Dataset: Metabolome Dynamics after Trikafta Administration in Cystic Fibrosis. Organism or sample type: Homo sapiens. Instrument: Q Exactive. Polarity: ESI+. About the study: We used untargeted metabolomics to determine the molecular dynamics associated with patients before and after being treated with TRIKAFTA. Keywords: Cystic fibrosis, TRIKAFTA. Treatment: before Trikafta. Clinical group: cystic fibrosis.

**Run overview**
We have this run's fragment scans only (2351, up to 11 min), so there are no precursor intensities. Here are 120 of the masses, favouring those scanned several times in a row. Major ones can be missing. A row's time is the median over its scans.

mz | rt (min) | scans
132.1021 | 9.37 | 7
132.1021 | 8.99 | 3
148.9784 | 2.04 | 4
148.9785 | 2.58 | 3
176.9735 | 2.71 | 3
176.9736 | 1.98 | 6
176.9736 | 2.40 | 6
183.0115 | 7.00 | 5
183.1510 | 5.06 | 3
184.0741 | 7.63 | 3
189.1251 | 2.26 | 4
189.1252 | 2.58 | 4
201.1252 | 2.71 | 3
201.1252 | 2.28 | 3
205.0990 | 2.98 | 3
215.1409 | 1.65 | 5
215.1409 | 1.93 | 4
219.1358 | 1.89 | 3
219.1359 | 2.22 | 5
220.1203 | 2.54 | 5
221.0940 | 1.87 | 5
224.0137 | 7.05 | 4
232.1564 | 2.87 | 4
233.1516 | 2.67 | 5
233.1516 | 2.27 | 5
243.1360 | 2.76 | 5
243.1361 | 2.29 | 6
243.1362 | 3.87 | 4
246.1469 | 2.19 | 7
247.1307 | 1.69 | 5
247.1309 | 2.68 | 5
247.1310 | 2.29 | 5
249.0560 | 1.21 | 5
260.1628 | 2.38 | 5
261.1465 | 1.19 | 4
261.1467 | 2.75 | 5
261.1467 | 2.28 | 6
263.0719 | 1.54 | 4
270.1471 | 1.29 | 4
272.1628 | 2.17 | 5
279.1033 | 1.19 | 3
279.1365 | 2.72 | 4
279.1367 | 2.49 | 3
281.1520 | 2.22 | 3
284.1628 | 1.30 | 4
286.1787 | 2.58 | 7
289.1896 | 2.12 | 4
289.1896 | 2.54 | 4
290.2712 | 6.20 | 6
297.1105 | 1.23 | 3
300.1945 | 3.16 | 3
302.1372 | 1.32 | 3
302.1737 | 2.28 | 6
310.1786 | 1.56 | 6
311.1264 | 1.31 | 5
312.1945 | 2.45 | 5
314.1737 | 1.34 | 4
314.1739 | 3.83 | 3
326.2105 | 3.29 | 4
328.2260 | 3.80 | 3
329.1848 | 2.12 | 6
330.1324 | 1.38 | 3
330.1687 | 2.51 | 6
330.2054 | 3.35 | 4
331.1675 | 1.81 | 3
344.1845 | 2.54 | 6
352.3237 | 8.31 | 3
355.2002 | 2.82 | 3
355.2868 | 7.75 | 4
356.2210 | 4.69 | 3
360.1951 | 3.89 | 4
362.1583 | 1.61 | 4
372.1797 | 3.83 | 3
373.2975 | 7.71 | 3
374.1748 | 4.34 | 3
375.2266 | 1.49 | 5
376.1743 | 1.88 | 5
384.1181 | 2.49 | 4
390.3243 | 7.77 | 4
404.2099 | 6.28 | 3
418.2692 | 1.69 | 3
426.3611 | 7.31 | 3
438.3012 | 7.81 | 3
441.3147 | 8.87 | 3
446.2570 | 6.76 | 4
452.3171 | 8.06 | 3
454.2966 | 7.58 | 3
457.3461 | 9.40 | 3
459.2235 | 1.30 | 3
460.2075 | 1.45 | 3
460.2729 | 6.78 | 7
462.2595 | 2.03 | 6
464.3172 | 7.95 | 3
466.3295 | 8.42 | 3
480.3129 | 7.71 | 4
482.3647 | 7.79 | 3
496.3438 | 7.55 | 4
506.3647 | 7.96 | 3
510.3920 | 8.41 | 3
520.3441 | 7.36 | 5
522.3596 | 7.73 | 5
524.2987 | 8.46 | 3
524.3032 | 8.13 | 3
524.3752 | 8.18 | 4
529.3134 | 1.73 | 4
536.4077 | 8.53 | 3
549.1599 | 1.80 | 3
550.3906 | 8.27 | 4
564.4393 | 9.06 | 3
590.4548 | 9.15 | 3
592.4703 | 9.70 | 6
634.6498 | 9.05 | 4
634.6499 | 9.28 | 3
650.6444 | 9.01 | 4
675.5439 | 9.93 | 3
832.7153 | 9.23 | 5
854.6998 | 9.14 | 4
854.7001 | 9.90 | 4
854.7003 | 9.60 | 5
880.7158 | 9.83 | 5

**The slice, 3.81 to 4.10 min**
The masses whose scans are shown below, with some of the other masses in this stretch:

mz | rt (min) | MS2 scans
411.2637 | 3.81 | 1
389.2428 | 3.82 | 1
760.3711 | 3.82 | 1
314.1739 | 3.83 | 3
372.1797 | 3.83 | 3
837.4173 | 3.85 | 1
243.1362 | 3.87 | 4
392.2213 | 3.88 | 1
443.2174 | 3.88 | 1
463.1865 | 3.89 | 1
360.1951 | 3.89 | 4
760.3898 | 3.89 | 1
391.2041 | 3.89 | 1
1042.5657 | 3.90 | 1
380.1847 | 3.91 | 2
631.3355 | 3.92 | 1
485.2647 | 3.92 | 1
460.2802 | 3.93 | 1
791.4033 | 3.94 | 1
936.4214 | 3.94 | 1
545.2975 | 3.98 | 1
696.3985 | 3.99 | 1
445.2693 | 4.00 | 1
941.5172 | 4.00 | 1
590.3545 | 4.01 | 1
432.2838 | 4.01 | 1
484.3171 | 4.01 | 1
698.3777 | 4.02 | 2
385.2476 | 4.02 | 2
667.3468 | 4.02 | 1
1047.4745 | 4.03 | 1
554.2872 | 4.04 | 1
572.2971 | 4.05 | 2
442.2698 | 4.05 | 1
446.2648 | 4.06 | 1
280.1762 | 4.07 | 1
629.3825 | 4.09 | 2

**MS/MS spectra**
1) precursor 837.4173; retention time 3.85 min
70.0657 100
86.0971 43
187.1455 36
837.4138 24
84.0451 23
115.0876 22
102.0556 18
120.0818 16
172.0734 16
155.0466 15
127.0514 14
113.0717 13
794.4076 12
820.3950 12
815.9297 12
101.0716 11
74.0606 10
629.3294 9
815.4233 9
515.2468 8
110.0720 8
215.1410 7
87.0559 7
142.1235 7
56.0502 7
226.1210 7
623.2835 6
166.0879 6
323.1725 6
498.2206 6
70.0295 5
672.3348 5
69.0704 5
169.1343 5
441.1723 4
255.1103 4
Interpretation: Ion formula probably C36H57N10O13+.
Peak assignments: m/z 56.0502 C3H6N+; m/z 69.0704 C5H9+; m/z 70.0295 C3H4NO+; m/z 70.0657 C4H8N+; m/z 74.0606 C3H8NO+; m/z 84.0451 C4H6NO+; m/z 86.0971 C5H12N+; m/z 87.0559 C3H7N2O+; m/z 101.0716 C4H9N2O+; m/z 102.0556 C4H8NO2+; m/z 110.0720 C5H8N3+; m/z 113.0717 C5H9N2O+; m/z 115.0876 C5H11N2O+; m/z 120.0818 C8H10N+; m/z 127.0514 C5H7N2O2+; m/z 142.1235 C8H16NO+; m/z 155.0466 C6H7N2O3+; m/z 166.0879 C9H12NO2+; m/z 169.1343 C9H17N2O+; m/z 172.0734 C6H10N3O3+; m/z 187.1455 C9H19N2O2+; m/z 215.1410 C10H19N2O3+; m/z 226.1210 C10H16N3O3+; m/z 323.1725 C14H27O8+; m/z 623.2835 C26H39N8O10+; m/z 629.3294 C26H45N8O10+; m/z 672.3348 C27H46N9O11+; m/z 794.4076 C35H56N9O12+ (loss of HNCO); m/z 837.4138 precursor

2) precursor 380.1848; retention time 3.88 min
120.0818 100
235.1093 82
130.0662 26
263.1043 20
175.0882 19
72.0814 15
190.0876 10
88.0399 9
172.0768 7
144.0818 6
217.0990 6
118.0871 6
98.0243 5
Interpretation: [M+H]+ of C18H25N3O6; a weak lead is Asp-Phe-Val, CC(C)C(NC(=O)C(Cc1ccccc1)NC(=O)C(N)CC(=O)O)C(=O)O or something close to it.
Peak assignments: m/z 72.0814 C4H10N+; m/z 88.0399 C3H6NO2+; m/z 98.0243 C4H4NO2+; m/z 118.0871 C5H12NO2+; m/z 120.0818 C8H10N+; m/z 130.0662 C9H8N+; m/z 144.0818 C10H10N+; m/z 172.0768 C11H10NO+; m/z 175.0882 C10H11N2O+; m/z 190.0876 C11H12NO2+; m/z 217.0990 C12H13N2O2+; m/z 235.1093 C12H15N2O3+; m/z 263.1043 C13H15N2O4+

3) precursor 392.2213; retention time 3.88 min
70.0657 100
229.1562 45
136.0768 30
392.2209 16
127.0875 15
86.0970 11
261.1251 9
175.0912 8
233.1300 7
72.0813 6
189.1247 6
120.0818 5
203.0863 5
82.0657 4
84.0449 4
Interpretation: [M+H]+ of C20H29N3O5; a weak lead is Tyr-Pro-Ile, CCC(C)C(NC(=O)C1CCCN1C(=O)C(N)Cc1ccc(O)cc1)C(=O)O or something close to it.
Peak assignments: m/z 70.0657 C4H8N+; m/z 72.0813 C4H10N+; m/z 82.0657 C5H8N+; m/z 84.0449 C4H6NO+; m/z 86.0970 C5H12N+; m/z 120.0818 C8H10N+; m/z 127.0875 C6H11N2O+; m/z 136.0768 C8H10NO+; m/z 189.1247 C8H17N2O3+; m/z 203.0863 C16H11+; m/z 229.1562 C11H21N2O3+; m/z 233.1300 C13H17N2O2+; m/z 261.1251 C14H17N2O3+; m/z 392.2209 precursor
Ranked candidates for C20H29N3O5 [M+H]+: Tyr-Pro-Ile, CCC(C)C(NC(=O)C1CCCN1C(=O)C(N)Cc1ccc(O)cc1)C(=O)O 0.18; Tyr-Pro-Leu, CC(C)CC(NC(=O)C1CCCN1C(=O)C(N)Cc1ccc(O)cc1)C(=O)O 0.09; not listed 0.73

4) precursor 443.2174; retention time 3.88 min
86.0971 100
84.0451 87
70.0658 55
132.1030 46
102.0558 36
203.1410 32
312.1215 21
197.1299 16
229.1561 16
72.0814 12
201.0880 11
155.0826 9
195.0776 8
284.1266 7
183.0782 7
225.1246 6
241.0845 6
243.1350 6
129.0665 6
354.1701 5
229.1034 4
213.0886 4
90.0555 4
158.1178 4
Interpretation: Ion C19H31N4O8+, likely [M+H]+ of C19H30N4O8; structure open.
Peak assignments: m/z 70.0658 C4H8N+; m/z 72.0814 C4H10N+; m/z 84.0451 C4H6NO+; m/z 86.0971 C5H12N+; m/z 90.0555 C3H8NO2+; m/z 102.0558 C4H8NO2+; m/z 129.0665 C5H9N2O2+; m/z 132.1030 C6H14NO2+; m/z 155.0826 C7H11N2O2+; m/z 183.0782 C8H11N2O3+; m/z 195.0776 C9H11N2O3+; m/z 197.1299 C10H17N2O2+; m/z 201.0880 C8H13N2O4+; m/z 203.1410 C9H19N2O3+; m/z 213.0886 C9H13N2O4+; m/z 225.1246 C11H17N2O3+; m/z 229.1561 C11H21N2O3+; m/z 241.0845 C10H13N2O5+; m/z 243.1350 C11H19N2O4+; m/z 284.1266 C12H18N3O5+; m/z 312.1215 C13H18N3O6+

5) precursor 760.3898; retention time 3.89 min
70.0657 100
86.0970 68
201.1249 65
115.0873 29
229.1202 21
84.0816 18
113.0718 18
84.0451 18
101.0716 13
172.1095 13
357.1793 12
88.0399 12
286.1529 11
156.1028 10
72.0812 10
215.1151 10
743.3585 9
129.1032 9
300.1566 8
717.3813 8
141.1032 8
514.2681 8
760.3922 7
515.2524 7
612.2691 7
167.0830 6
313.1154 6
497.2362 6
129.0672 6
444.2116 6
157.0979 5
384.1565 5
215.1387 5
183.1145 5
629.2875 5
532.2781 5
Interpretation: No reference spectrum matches. No confident formula. By mass alone: 172.1095 C7H14N3O2+, 167.0830 C8H11N2O2+, 156.1028 C8H14NO2+, 141.1032 C7H13N2O+, 129.1032 C6H13N2O+, 129.0672 C5H9N2O2+, 115.0873 C5H11N2O+, 113.0718 C5H9N2O+, 101.0716 C4H9N2O+, 88.0399 C3H6NO2+, 86.0970 C5H12N+, 84.0816 C5H10N+, 84.0451 C4H6NO+, 72.0812 C4H10N+, 70.0657 C4H8N+.

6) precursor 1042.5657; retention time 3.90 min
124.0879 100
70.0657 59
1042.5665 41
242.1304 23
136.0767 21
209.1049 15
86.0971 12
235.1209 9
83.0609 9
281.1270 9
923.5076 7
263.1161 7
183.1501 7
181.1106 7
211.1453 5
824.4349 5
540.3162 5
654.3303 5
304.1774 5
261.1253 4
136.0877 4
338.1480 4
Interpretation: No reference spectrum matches. No confident formula. By mass alone: 136.0767 C8H10NO+, 124.0879 C6H10N3+, 86.0971 C5H12N+, 83.0609 C4H7N2+, 70.0657 C4H8N+.

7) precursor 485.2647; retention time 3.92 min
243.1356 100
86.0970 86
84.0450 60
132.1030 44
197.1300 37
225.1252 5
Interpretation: Ion formula probably C22H37N4O8+.
Peak assignments: m/z 84.0450 C4H6NO+; m/z 86.0970 C5H12N+; m/z 132.1030 C6H14NO2+; m/z 197.1300 C10H17N2O2+; m/z 225.1252 C11H17N2O3+; m/z 243.1356 C11H19N2O4+

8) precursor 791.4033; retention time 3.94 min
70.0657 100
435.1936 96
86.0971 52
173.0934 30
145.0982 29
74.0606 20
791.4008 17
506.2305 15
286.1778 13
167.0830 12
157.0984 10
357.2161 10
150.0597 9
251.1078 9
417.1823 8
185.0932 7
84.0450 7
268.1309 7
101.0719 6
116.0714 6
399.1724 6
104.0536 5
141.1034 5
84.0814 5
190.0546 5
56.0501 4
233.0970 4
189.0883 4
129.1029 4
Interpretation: Ion C33H59N8O12S+, likely [M+H]+ of C33H58N8O12S; structure open.
Peak assignments: m/z 56.0501 C3H6N+; m/z 70.0657 C4H8N+; m/z 74.0606 C3H8NO+; m/z 84.0450 C4H6NO+; m/z 84.0814 C5H10N+; m/z 86.0971 C5H12N+; m/z 101.0719 C4H9N2O+; m/z 104.0536 C4H10NS+; m/z 116.0714 C5H10NO2+; m/z 129.1029 C6H13N2O+; m/z 141.1034 C7H13N2O+; m/z 145.0982 C6H13N2O2+; m/z 150.0597 C5H12NO2S+; m/z 157.0984 C7H13N2O2+; m/z 173.0934 C7H13N2O3+; m/z 189.0883 C7H13N2O4+; m/z 190.0546 C7H12NO3S+; m/z 268.1309 C12H18N3O4+; m/z 286.1778 C13H24N3O4+; m/z 791.4008 precursor

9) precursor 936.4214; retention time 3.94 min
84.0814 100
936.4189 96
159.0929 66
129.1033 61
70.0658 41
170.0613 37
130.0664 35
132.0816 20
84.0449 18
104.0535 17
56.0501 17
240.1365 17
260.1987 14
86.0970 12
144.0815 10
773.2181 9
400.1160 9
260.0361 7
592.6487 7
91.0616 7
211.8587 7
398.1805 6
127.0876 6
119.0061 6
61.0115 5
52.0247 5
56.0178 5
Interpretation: Ion C41H62N9O14S+, likely [M+H]+ of C41H61N9O14S; structure open.
Peak assignments: m/z 56.0501 C3H6N+; m/z 61.0115 C2H5S+; m/z 70.0658 C4H8N+; m/z 84.0449 C4H6NO+; m/z 84.0814 C5H10N+; m/z 86.0970 C5H12N+; m/z 104.0535 C4H10NS+; m/z 127.0876 C6H11N2O+; m/z 129.1033 C6H13N2O+; m/z 130.0664 C9H8N+; m/z 132.0816 C9H10N+; m/z 144.0815 C10H10N+; m/z 159.0929 C10H11N2+; m/z 260.1987 C12H26N3O3+; m/z 936.4189 precursor

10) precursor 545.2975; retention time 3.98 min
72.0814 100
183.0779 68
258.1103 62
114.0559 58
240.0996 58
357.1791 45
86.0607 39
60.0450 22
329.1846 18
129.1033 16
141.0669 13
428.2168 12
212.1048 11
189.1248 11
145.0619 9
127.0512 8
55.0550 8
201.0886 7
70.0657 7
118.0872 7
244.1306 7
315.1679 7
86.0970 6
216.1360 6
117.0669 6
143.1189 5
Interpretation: Ion C23H41N6O9+, likely [M+H]+ of C23H40N6O9; structure open. Likely class: Polypeptides.
Peak assignments: m/z 55.0550 C4H7+; m/z 60.0450 C2H6NO+; m/z 70.0657 C4H8N+; m/z 72.0814 C4H10N+; m/z 86.0607 C4H8NO+; m/z 86.0970 C5H12N+; m/z 114.0559 C5H8NO2+; m/z 117.0669 C4H9N2O2+; m/z 118.0872 C5H12NO2+; m/z 127.0512 C5H7N2O2+; m/z 129.1033 C6H13N2O+; m/z 141.0669 C6H9N2O2+; m/z 143.1189 C7H15N2O+; m/z 145.0619 C5H9N2O3+; m/z 183.0779 C8H11N2O3+; m/z 189.1248 C8H17N2O3+; m/z 201.0886 C8H13N2O4+; m/z 212.1048 C9H14N3O3+; m/z 216.1360 C9H18N3O3+; m/z 240.0996 C10H14N3O4+; m/z 244.1306 C10H18N3O4+; m/z 258.1103 C10H16N3O5+; m/z 329.1846 C14H25N4O5+; m/z 357.1791 C15H25N4O6+; m/z 428.2168 C18H30N5O7+
Ranked candidates for C23H40N6O9 [M+H]+: CC(=O)NC(C)C(=O)NC(CO)C(=O)NCC(=O)NC(C(=O)NC(C)C(=O)NC(C(=O)O)C(C)C)C(C)C (in silico) 0.18; not listed 0.82

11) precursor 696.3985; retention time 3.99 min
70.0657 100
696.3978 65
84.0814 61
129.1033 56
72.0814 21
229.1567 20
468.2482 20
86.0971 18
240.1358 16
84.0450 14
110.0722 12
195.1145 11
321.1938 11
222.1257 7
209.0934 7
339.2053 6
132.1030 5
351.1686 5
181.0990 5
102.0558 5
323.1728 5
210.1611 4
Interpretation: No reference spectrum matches. No confident formula. By mass alone: 132.1030 C6H14NO2+, 129.1033 C6H13N2O+, 110.0722 C5H8N3+, 86.0971 C5H12N+, 84.0814 C5H10N+, 84.0450 C4H6NO+, 72.0814 C4H10N+, 70.0657 C4H8N+.

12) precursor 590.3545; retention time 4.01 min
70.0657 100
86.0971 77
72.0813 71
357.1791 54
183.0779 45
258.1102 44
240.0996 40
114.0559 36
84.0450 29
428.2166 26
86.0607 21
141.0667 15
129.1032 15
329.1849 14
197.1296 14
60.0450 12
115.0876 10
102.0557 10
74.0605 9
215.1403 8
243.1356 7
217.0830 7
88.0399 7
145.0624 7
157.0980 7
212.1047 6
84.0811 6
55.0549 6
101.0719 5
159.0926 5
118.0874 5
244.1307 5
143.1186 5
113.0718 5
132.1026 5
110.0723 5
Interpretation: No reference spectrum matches. No confident formula. By mass alone: 159.0926 C10H11N2+, 157.0980 C7H13N2O2+, 145.0624 C5H9N2O3+, 141.0667 C6H9N2O2+, 129.1032 C6H13N2O+, 118.0874 C5H12NO2+, 115.0876 C5H11N2O+, 114.0559 C5H8NO2+, 102.0557 C4H8NO2+, 101.0719 C4H9N2O+, 88.0399 C3H6NO2+, 86.0971 C5H12N+, 86.0607 C4H8NO+, 84.0811 C5H10N+, 84.0450 C4H6NO+, 74.0605 C3H8NO+, 72.0813 C4H10N+, 70.0657 C4H8N+, 60.0450 C2H6NO+, 55.0549 C4H7+.

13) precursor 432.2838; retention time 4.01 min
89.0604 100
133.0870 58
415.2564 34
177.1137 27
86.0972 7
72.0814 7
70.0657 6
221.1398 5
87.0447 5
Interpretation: [M+NH4]+ of C18H38O10, probably Nonaethylene glycol, OCCOCCOCCOCCOCCOCCOCCOCCOCCO. Likely class: Organooxygen compounds.
Peak assignments: m/z 87.0447 C4H7O2+; m/z 89.0604 C4H9O2+ (*CCOCCO); m/z 133.0870 C6H13O3+ (*CCOCCOCCO); m/z 177.1137 C8H17O4+ (*CCOCCOCCOCCO); m/z 221.1398 C10H21O5+ (*CCOCCOCCOCCOCCO); m/z 415.2564 C18H39O10+ (loss of NH3)
Ranked candidates for C18H38O10 [M+NH4]+: Nonaethylene glycol, OCCOCCOCCOCCOCCOCCOCCOCCOCCO 0.87; not listed 0.13

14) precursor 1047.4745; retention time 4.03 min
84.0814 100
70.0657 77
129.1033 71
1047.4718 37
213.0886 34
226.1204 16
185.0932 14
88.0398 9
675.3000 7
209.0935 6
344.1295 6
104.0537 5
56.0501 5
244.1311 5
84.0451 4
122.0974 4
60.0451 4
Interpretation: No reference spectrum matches. No confident formula. By mass alone: 129.1033 C6H13N2O+, 88.0398 C3H6NO2+, 84.0814 C5H10N+, 70.0657 C4H8N+.

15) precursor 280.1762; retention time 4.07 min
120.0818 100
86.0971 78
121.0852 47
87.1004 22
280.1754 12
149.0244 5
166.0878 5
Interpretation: Ion C15H23N2O3+, likely [M+H]+ of C15H22N2O3; structure open. The selected precursor is its M+1 isotope peak.

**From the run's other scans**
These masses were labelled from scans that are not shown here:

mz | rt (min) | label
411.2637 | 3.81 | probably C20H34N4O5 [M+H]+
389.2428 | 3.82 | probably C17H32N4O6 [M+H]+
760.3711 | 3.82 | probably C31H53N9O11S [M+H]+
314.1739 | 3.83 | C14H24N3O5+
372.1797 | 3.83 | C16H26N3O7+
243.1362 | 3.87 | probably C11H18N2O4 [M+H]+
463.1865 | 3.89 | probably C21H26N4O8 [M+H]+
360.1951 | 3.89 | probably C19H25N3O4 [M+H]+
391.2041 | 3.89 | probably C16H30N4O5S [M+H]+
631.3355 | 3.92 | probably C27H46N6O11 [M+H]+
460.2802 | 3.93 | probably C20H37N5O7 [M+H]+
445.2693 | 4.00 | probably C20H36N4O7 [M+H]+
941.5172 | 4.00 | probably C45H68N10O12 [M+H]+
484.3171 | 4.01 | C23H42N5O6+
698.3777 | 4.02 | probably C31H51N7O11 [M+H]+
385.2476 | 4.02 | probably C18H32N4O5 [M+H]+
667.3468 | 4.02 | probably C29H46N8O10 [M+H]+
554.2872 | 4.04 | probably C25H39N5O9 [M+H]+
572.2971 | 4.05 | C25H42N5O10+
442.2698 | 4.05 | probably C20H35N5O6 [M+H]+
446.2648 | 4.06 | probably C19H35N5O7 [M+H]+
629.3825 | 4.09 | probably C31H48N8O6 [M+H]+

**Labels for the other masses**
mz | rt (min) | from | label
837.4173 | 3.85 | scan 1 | tentatively C36H57N10O13+
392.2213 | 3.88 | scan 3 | tentatively Tyr-Pro-Ile or an isomer, C20H29N3O5 [M+H]+
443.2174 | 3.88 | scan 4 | probably C19H30N4O8 [M+H]+
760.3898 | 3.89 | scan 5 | not assigned
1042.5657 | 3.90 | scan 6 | not assigned
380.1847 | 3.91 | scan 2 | tentatively Asp-Phe-Val or an isomer, C18H25N3O6 [M+H]+
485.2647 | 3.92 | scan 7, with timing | probably [2M+H]+ of the molecule that gives 243.1362 (C11H18N2O4)
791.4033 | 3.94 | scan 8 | probably C33H58N8O12S [M+H]+
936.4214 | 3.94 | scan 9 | probably C41H61N9O14S [M+H]+
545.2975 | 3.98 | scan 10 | probably C23H40N6O9 [M+H]+
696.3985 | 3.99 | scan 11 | not assigned
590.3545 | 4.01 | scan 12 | not assigned
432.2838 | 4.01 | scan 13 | likely Nonaethylene glycol, C18H38O10 [M+NH4]+, usually a lab contaminant
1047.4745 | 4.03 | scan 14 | not assigned
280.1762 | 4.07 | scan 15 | perhaps an isotope peak of C15H23N2O3+

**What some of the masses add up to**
- At 3.87 min, 2 masses probably come from one molecule, C11H18N2O4: 243.1362 [M+H]+ and 485.2647 [2M+H]+.